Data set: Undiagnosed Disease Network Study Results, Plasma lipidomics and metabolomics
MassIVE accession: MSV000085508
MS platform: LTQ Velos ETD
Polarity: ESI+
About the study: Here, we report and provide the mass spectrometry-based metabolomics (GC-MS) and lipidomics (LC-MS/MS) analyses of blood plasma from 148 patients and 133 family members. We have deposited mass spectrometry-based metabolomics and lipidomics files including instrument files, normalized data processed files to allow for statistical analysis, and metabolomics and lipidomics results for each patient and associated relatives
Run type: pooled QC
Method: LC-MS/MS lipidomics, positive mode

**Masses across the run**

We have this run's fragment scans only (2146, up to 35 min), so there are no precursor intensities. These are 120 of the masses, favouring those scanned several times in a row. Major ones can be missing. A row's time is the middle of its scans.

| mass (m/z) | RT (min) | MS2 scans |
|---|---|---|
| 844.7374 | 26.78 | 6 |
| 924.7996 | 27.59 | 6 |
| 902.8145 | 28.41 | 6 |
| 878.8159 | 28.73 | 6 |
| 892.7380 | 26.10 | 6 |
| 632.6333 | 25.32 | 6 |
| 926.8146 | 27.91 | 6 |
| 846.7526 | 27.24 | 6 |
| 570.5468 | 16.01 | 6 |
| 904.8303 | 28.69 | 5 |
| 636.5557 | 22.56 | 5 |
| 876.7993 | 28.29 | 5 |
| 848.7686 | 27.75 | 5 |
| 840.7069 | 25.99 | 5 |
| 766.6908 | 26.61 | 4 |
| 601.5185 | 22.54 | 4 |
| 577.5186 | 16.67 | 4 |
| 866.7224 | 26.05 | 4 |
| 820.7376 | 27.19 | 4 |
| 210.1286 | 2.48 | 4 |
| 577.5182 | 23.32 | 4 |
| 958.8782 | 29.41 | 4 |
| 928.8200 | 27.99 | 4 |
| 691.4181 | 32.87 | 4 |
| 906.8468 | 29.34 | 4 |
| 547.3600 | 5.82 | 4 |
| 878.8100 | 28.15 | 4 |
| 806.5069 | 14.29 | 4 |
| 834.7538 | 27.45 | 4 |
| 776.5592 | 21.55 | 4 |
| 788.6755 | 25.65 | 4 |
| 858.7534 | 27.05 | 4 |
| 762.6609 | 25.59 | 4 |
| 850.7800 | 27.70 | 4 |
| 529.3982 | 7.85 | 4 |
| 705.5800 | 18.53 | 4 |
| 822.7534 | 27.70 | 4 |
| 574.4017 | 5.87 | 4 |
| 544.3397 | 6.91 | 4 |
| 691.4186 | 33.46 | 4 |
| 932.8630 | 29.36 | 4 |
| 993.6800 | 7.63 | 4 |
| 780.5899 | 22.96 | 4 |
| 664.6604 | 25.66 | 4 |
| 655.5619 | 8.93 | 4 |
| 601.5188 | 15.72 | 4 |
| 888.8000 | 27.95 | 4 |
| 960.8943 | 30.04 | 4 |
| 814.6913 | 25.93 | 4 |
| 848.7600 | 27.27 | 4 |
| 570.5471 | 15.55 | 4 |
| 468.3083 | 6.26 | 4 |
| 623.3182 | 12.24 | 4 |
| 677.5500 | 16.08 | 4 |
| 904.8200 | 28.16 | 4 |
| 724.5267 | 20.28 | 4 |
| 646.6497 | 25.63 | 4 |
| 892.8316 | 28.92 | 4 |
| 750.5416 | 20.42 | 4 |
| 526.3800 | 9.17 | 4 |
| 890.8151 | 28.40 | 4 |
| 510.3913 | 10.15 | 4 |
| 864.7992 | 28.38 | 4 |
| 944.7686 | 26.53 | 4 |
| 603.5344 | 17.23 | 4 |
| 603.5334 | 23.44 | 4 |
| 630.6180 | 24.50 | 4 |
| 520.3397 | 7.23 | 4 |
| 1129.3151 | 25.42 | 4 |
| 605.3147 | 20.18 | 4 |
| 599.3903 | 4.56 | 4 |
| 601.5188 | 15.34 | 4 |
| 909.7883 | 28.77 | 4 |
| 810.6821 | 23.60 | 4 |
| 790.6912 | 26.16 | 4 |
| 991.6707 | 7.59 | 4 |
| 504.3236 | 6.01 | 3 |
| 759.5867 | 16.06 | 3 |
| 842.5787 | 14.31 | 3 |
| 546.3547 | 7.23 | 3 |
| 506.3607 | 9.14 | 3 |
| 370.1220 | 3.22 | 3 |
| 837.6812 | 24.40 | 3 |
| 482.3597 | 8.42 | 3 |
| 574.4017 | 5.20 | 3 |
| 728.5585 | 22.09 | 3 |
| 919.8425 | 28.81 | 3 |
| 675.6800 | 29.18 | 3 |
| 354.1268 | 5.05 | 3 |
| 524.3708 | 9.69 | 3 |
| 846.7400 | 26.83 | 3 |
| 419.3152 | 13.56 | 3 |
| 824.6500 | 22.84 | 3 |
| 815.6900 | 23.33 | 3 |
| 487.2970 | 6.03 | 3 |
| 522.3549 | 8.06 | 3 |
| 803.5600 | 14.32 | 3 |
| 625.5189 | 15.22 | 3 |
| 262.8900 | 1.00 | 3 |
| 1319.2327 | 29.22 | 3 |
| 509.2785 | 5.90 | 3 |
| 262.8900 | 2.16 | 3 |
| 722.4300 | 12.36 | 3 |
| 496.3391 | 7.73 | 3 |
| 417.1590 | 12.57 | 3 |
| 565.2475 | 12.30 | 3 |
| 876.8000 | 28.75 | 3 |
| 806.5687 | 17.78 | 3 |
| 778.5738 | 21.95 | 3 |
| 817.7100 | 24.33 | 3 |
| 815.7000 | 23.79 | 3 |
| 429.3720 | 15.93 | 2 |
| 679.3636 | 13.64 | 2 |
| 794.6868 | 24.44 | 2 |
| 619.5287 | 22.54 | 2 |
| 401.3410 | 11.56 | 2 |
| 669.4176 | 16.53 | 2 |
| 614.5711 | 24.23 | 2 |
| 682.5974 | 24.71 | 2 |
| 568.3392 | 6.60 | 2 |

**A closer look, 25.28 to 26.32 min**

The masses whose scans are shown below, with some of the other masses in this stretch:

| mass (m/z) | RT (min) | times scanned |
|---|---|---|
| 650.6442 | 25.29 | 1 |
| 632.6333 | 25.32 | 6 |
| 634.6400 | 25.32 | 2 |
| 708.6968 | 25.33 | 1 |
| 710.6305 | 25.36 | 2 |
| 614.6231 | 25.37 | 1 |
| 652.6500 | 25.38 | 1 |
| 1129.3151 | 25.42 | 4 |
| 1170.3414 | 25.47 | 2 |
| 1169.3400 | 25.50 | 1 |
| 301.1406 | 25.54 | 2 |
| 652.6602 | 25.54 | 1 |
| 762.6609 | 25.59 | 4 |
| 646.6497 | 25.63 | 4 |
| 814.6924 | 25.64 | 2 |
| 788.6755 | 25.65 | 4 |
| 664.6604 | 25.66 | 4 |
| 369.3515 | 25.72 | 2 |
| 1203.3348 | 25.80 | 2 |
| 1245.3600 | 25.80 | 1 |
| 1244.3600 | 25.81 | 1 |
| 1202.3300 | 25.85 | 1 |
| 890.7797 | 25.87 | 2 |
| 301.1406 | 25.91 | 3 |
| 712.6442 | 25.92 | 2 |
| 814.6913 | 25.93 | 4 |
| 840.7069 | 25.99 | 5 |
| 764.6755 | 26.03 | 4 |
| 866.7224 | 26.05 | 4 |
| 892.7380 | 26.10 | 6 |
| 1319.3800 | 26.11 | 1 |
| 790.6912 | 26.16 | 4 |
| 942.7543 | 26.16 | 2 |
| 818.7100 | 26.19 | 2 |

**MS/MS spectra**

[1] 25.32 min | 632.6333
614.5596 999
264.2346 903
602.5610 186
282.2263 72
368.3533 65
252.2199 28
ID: Composition C42H82NO2+; not identified further. A better scan would help confirm this. Some main peaks are unassigned, so the spectrum may be mixed.

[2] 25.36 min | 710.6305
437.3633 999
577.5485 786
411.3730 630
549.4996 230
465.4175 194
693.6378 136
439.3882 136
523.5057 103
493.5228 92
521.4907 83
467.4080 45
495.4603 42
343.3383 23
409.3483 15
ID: Composition C43H84NO6+; not identified further. A better scan would help confirm this.

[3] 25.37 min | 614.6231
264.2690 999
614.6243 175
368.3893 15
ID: Probably Cer 42:1;O2, C42H83NO3, as [M+H-2H2O]+.
Assigned peaks:
  614.6243 = C42H80NO+ precursor
  264.2690 = C18H34N+

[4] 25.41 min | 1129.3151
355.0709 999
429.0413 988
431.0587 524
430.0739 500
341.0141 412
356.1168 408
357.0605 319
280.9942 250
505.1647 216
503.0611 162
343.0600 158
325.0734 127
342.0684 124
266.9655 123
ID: Likely siloxane background ion. A better scan would help confirm this.

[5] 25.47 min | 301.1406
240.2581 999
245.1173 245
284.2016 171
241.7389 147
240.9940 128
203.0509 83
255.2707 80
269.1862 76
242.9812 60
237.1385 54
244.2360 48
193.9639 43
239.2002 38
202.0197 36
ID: Best ion formula, uncertain: C16H22NaO4+. A better scan would help confirm this. Some main peaks are unassigned, so the spectrum may be mixed.

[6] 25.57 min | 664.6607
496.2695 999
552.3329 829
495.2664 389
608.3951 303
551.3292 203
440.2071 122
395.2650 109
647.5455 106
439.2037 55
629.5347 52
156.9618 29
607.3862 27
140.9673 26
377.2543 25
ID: Best ion formula, uncertain: C43H86NO3+. Some main peaks are unassigned, so the spectrum may be mixed.

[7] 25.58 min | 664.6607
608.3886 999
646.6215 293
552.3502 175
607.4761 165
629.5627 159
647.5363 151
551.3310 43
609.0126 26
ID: Best ion formula, uncertain: C43H86NO3+. A better scan would help confirm this. Some main peaks are unassigned, so the spectrum may be mixed.

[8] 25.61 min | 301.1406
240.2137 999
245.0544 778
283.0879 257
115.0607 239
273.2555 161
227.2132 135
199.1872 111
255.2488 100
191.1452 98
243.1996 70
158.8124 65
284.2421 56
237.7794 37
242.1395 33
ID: Best ion formula, uncertain: C16H22NaO4+. A better scan would help confirm this. Some main peaks are unassigned, so the spectrum may be mixed.

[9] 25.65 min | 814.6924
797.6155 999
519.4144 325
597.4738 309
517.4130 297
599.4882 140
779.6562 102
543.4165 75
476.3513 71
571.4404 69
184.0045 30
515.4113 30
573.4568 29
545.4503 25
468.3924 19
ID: Composition C51H92NO6+; not identified further. A better scan would help confirm this. Some main peaks are unassigned, so the spectrum may be mixed.

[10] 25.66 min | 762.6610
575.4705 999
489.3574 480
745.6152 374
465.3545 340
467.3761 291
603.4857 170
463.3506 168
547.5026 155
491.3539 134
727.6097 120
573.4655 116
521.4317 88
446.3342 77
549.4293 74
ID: Best ion formula, uncertain: C47H88NO6+.

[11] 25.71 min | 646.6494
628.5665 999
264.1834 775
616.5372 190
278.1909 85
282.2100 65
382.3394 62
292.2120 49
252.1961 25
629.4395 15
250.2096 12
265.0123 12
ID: Composition C43H84NO2+; not identified further. A better scan would help confirm this. Some main peaks are unassigned, so the spectrum may be mixed.

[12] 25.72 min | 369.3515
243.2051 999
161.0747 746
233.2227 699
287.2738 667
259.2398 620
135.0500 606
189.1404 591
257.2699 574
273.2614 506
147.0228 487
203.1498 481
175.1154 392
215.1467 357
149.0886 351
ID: Composition C27H45+; not identified further. A better scan would help confirm this. Some main peaks are unassigned, so the spectrum may be mixed.

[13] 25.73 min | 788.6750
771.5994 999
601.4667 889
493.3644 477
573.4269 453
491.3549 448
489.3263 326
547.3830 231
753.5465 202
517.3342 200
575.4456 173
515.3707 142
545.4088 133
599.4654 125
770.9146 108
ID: Best ion formula, uncertain: C49H90NO6+. Some main peaks are unassigned, so the spectrum may be mixed.

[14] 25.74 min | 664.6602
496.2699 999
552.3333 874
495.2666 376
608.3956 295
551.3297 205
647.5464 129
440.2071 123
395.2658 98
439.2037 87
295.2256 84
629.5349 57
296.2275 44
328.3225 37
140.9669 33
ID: Best ion formula, uncertain: C43H86NO3+. Some main peaks are unassigned, so the spectrum may be mixed.

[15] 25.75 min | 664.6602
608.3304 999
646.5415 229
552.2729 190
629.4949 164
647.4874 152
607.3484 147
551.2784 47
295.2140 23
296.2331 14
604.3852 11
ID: Best ion formula, uncertain: C43H86NO3+. A better scan would help confirm this. Some main peaks are unassigned, so the spectrum may be mixed.

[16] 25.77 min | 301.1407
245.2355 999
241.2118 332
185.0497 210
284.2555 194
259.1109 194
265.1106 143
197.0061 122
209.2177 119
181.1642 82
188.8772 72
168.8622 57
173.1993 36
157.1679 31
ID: Best ion formula, uncertain: C16H22NaO4+.

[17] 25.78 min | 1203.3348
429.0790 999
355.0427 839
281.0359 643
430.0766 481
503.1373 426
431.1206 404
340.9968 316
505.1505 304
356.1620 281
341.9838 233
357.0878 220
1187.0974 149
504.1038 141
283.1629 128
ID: Likely siloxane background ion. A better scan would help confirm this.

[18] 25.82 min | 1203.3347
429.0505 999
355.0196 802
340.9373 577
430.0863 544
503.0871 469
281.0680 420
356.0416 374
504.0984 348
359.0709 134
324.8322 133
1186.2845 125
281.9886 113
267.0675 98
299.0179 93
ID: Likely siloxane background ion. A better scan would help confirm this.

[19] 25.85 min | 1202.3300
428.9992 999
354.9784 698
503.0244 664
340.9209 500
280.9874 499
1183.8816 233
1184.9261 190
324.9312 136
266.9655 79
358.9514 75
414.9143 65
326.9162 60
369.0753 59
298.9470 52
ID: Likely siloxane background ion. A better scan would help confirm this.

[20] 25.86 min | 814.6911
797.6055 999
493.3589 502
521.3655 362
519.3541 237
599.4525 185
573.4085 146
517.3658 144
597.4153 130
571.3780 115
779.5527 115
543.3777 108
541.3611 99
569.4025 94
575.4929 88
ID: Best ion formula, uncertain: C51H92NO6+. Some main peaks are unassigned, so the spectrum may be mixed.

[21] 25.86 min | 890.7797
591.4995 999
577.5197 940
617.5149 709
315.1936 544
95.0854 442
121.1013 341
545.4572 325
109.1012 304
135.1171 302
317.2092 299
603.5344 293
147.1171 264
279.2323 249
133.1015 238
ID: Best ion formula, uncertain: C55H104NO7+.
Assigned peaks:
  617.5149 = C39H69O5+
  603.5344 = C39H71O4+
  591.4995 = C37H67O5+
  577.5197 = C37H69O4+
  545.4572 = C35H61O4+
  279.2323 = C18H31O2+
  147.1171 = C11H15+
  135.1171 = C10H15+
  133.1015 = C10H13+
  121.1013 = C9H13+
  109.1012 = C8H13+
  95.0854 = C7H11+

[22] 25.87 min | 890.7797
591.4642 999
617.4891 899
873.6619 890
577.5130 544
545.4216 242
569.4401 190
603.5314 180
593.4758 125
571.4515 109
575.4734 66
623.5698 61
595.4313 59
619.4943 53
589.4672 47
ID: Composition C55H104NO7+; not identified further. A better scan would help confirm this. Some main peaks are unassigned, so the spectrum may be mixed.

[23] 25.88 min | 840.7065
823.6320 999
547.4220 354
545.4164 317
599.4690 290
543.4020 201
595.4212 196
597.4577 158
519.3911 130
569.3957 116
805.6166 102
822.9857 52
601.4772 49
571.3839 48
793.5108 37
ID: Best ion formula, uncertain: C53H94NO6+. Some main peaks are unassigned, so the spectrum may be mixed.

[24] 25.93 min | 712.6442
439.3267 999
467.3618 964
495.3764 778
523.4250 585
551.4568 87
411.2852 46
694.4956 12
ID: Composition C43H86NO6+; not identified further. A better scan would help confirm this. Some main peaks are unassigned, so the spectrum may be mixed.

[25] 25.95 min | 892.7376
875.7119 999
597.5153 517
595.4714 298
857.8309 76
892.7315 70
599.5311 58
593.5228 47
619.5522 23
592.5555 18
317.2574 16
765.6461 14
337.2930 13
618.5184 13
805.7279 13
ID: C57H98NO6+; most likely C57H94O6 as [M+NH4]+. No structure assigned. Class: Glycerolipids.
Assigned peaks:
  892.7315 = C57H98NO6+ precursor
  875.7119 = C57H95O6+ loss of NH3
  595.4714 = C39H63O4+

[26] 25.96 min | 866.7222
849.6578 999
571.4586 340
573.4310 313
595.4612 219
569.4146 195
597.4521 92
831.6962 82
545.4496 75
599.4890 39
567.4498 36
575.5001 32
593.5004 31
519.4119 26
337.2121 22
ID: Best ion formula, uncertain: C55H96NO6+. Some main peaks are unassigned, so the spectrum may be mixed.

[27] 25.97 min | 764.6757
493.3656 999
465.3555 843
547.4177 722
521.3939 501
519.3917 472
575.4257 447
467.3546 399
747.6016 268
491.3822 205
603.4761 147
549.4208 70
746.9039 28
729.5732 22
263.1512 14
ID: Composition C47H90NO6+; not identified further. A better scan would help confirm this. Some main peaks are unassigned, so the spectrum may be mixed.

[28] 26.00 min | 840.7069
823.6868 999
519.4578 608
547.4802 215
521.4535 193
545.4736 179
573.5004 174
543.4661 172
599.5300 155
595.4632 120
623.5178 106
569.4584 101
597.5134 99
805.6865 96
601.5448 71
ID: Best ion formula, uncertain: C53H94NO6+.

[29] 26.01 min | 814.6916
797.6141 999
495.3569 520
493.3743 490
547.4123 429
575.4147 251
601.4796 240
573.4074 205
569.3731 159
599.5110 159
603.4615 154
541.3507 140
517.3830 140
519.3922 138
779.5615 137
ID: Best ion formula, uncertain: C51H92NO6+. Some main peaks are unassigned, so the spectrum may be mixed.

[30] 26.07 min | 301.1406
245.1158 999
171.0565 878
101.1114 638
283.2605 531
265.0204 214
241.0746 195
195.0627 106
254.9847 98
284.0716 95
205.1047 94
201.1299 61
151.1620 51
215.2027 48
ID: Best ion formula, uncertain: C16H22NaO4+. A better scan would help confirm this.

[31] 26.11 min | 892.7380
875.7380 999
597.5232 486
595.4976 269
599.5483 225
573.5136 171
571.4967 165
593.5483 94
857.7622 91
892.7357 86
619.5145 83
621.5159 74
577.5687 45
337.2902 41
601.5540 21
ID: Best ion formula, uncertain: C57H98NO6+. Class: Glycerolipids.
Assigned peaks:
  892.7357 = C57H98NO6+ precursor
  875.7380 = C57H97NO5+•
  597.5232 = C40H69O3+
  595.4976 = C39H65NO3+•
  593.5483 = C38H73O4+
  577.5687 = C42H73+
  573.5136 = C37H67NO3+•
  571.4967 = C37H65NO3+•
  337.2902 = C25H37+

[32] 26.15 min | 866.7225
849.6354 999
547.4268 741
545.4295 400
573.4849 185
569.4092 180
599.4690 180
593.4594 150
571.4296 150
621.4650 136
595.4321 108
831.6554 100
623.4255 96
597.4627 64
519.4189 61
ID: Best ion formula, uncertain: C55H96NO6+. Some main peaks are unassigned, so the spectrum may be mixed.

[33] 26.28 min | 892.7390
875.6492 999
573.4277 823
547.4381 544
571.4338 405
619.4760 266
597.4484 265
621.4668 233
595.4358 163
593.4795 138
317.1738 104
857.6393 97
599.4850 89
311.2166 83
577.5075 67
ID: Best ion formula, uncertain: C57H98NO6+.

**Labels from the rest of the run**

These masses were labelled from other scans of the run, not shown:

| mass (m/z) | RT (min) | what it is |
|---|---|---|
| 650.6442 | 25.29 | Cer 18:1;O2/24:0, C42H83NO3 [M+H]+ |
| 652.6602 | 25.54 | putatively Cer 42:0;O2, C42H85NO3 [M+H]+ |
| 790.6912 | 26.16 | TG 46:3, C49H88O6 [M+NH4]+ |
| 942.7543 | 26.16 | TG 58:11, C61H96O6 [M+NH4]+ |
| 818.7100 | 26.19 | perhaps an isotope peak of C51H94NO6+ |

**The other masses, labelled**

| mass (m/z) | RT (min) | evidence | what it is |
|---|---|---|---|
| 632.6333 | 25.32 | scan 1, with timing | probably [M+H-H2O]+ of the molecule that gives 650.6442 (Cer 18:1;O2/24:0) |
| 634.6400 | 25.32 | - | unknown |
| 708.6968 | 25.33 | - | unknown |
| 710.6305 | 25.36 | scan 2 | probably C43H84NO6+ |
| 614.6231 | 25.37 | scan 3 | likely Cer 42:1;O2, C42H83NO3 [M+H-2H2O]+ |
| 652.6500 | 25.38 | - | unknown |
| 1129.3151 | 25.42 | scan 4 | probably a siloxane background ion |
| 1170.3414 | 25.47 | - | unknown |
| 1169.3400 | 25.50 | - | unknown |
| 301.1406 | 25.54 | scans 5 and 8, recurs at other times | tentatively C16H22NaO4+ (the spectrum may be mixed) (perhaps background, or a peak's tail) |
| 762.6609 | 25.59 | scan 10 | tentatively C47H88NO6+ |
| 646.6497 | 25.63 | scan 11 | probably C43H84NO2+ (the spectrum may be mixed) |
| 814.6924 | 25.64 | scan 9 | probably C51H92NO6+ (the spectrum may be mixed) |
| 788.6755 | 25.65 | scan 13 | tentatively C49H90NO6+ (the spectrum may be mixed) |
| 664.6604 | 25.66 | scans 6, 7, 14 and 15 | tentatively C43H86NO3+ (the spectrum may be mixed) |
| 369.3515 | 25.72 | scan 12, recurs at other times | probably C27H45+ (the spectrum may be mixed) (perhaps background, or a peak's tail) |
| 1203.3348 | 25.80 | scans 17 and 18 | probably a siloxane background ion |
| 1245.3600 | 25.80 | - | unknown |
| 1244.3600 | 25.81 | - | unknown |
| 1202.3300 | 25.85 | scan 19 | probably a siloxane background ion |
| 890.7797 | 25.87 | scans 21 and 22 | tentatively C55H104NO7+ |
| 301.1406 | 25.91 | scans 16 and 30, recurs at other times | tentatively C16H22NaO4+ (perhaps background, or a peak's tail) |
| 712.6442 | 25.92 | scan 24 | probably C43H86NO6+ (the spectrum may be mixed) |
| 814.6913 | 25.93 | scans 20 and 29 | tentatively C51H92NO6+ (the spectrum may be mixed) |
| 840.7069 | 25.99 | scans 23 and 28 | tentatively C53H94NO6+ (the spectrum may be mixed) |
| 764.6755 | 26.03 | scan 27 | probably C47H90NO6+ (the spectrum may be mixed) |
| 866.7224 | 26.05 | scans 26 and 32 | tentatively C55H96NO6+ (the spectrum may be mixed) |
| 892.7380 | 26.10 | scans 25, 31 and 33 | probably C57H94O6 [M+NH4]+ |
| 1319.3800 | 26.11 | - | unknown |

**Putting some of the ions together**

- At 25.29 min, 2 masses probably come from one molecule, Cer 18:1;O2/24:0 (C42H83NO3): 650.6442 [M+H]+ and 632.6333 [M+H-H2O]+.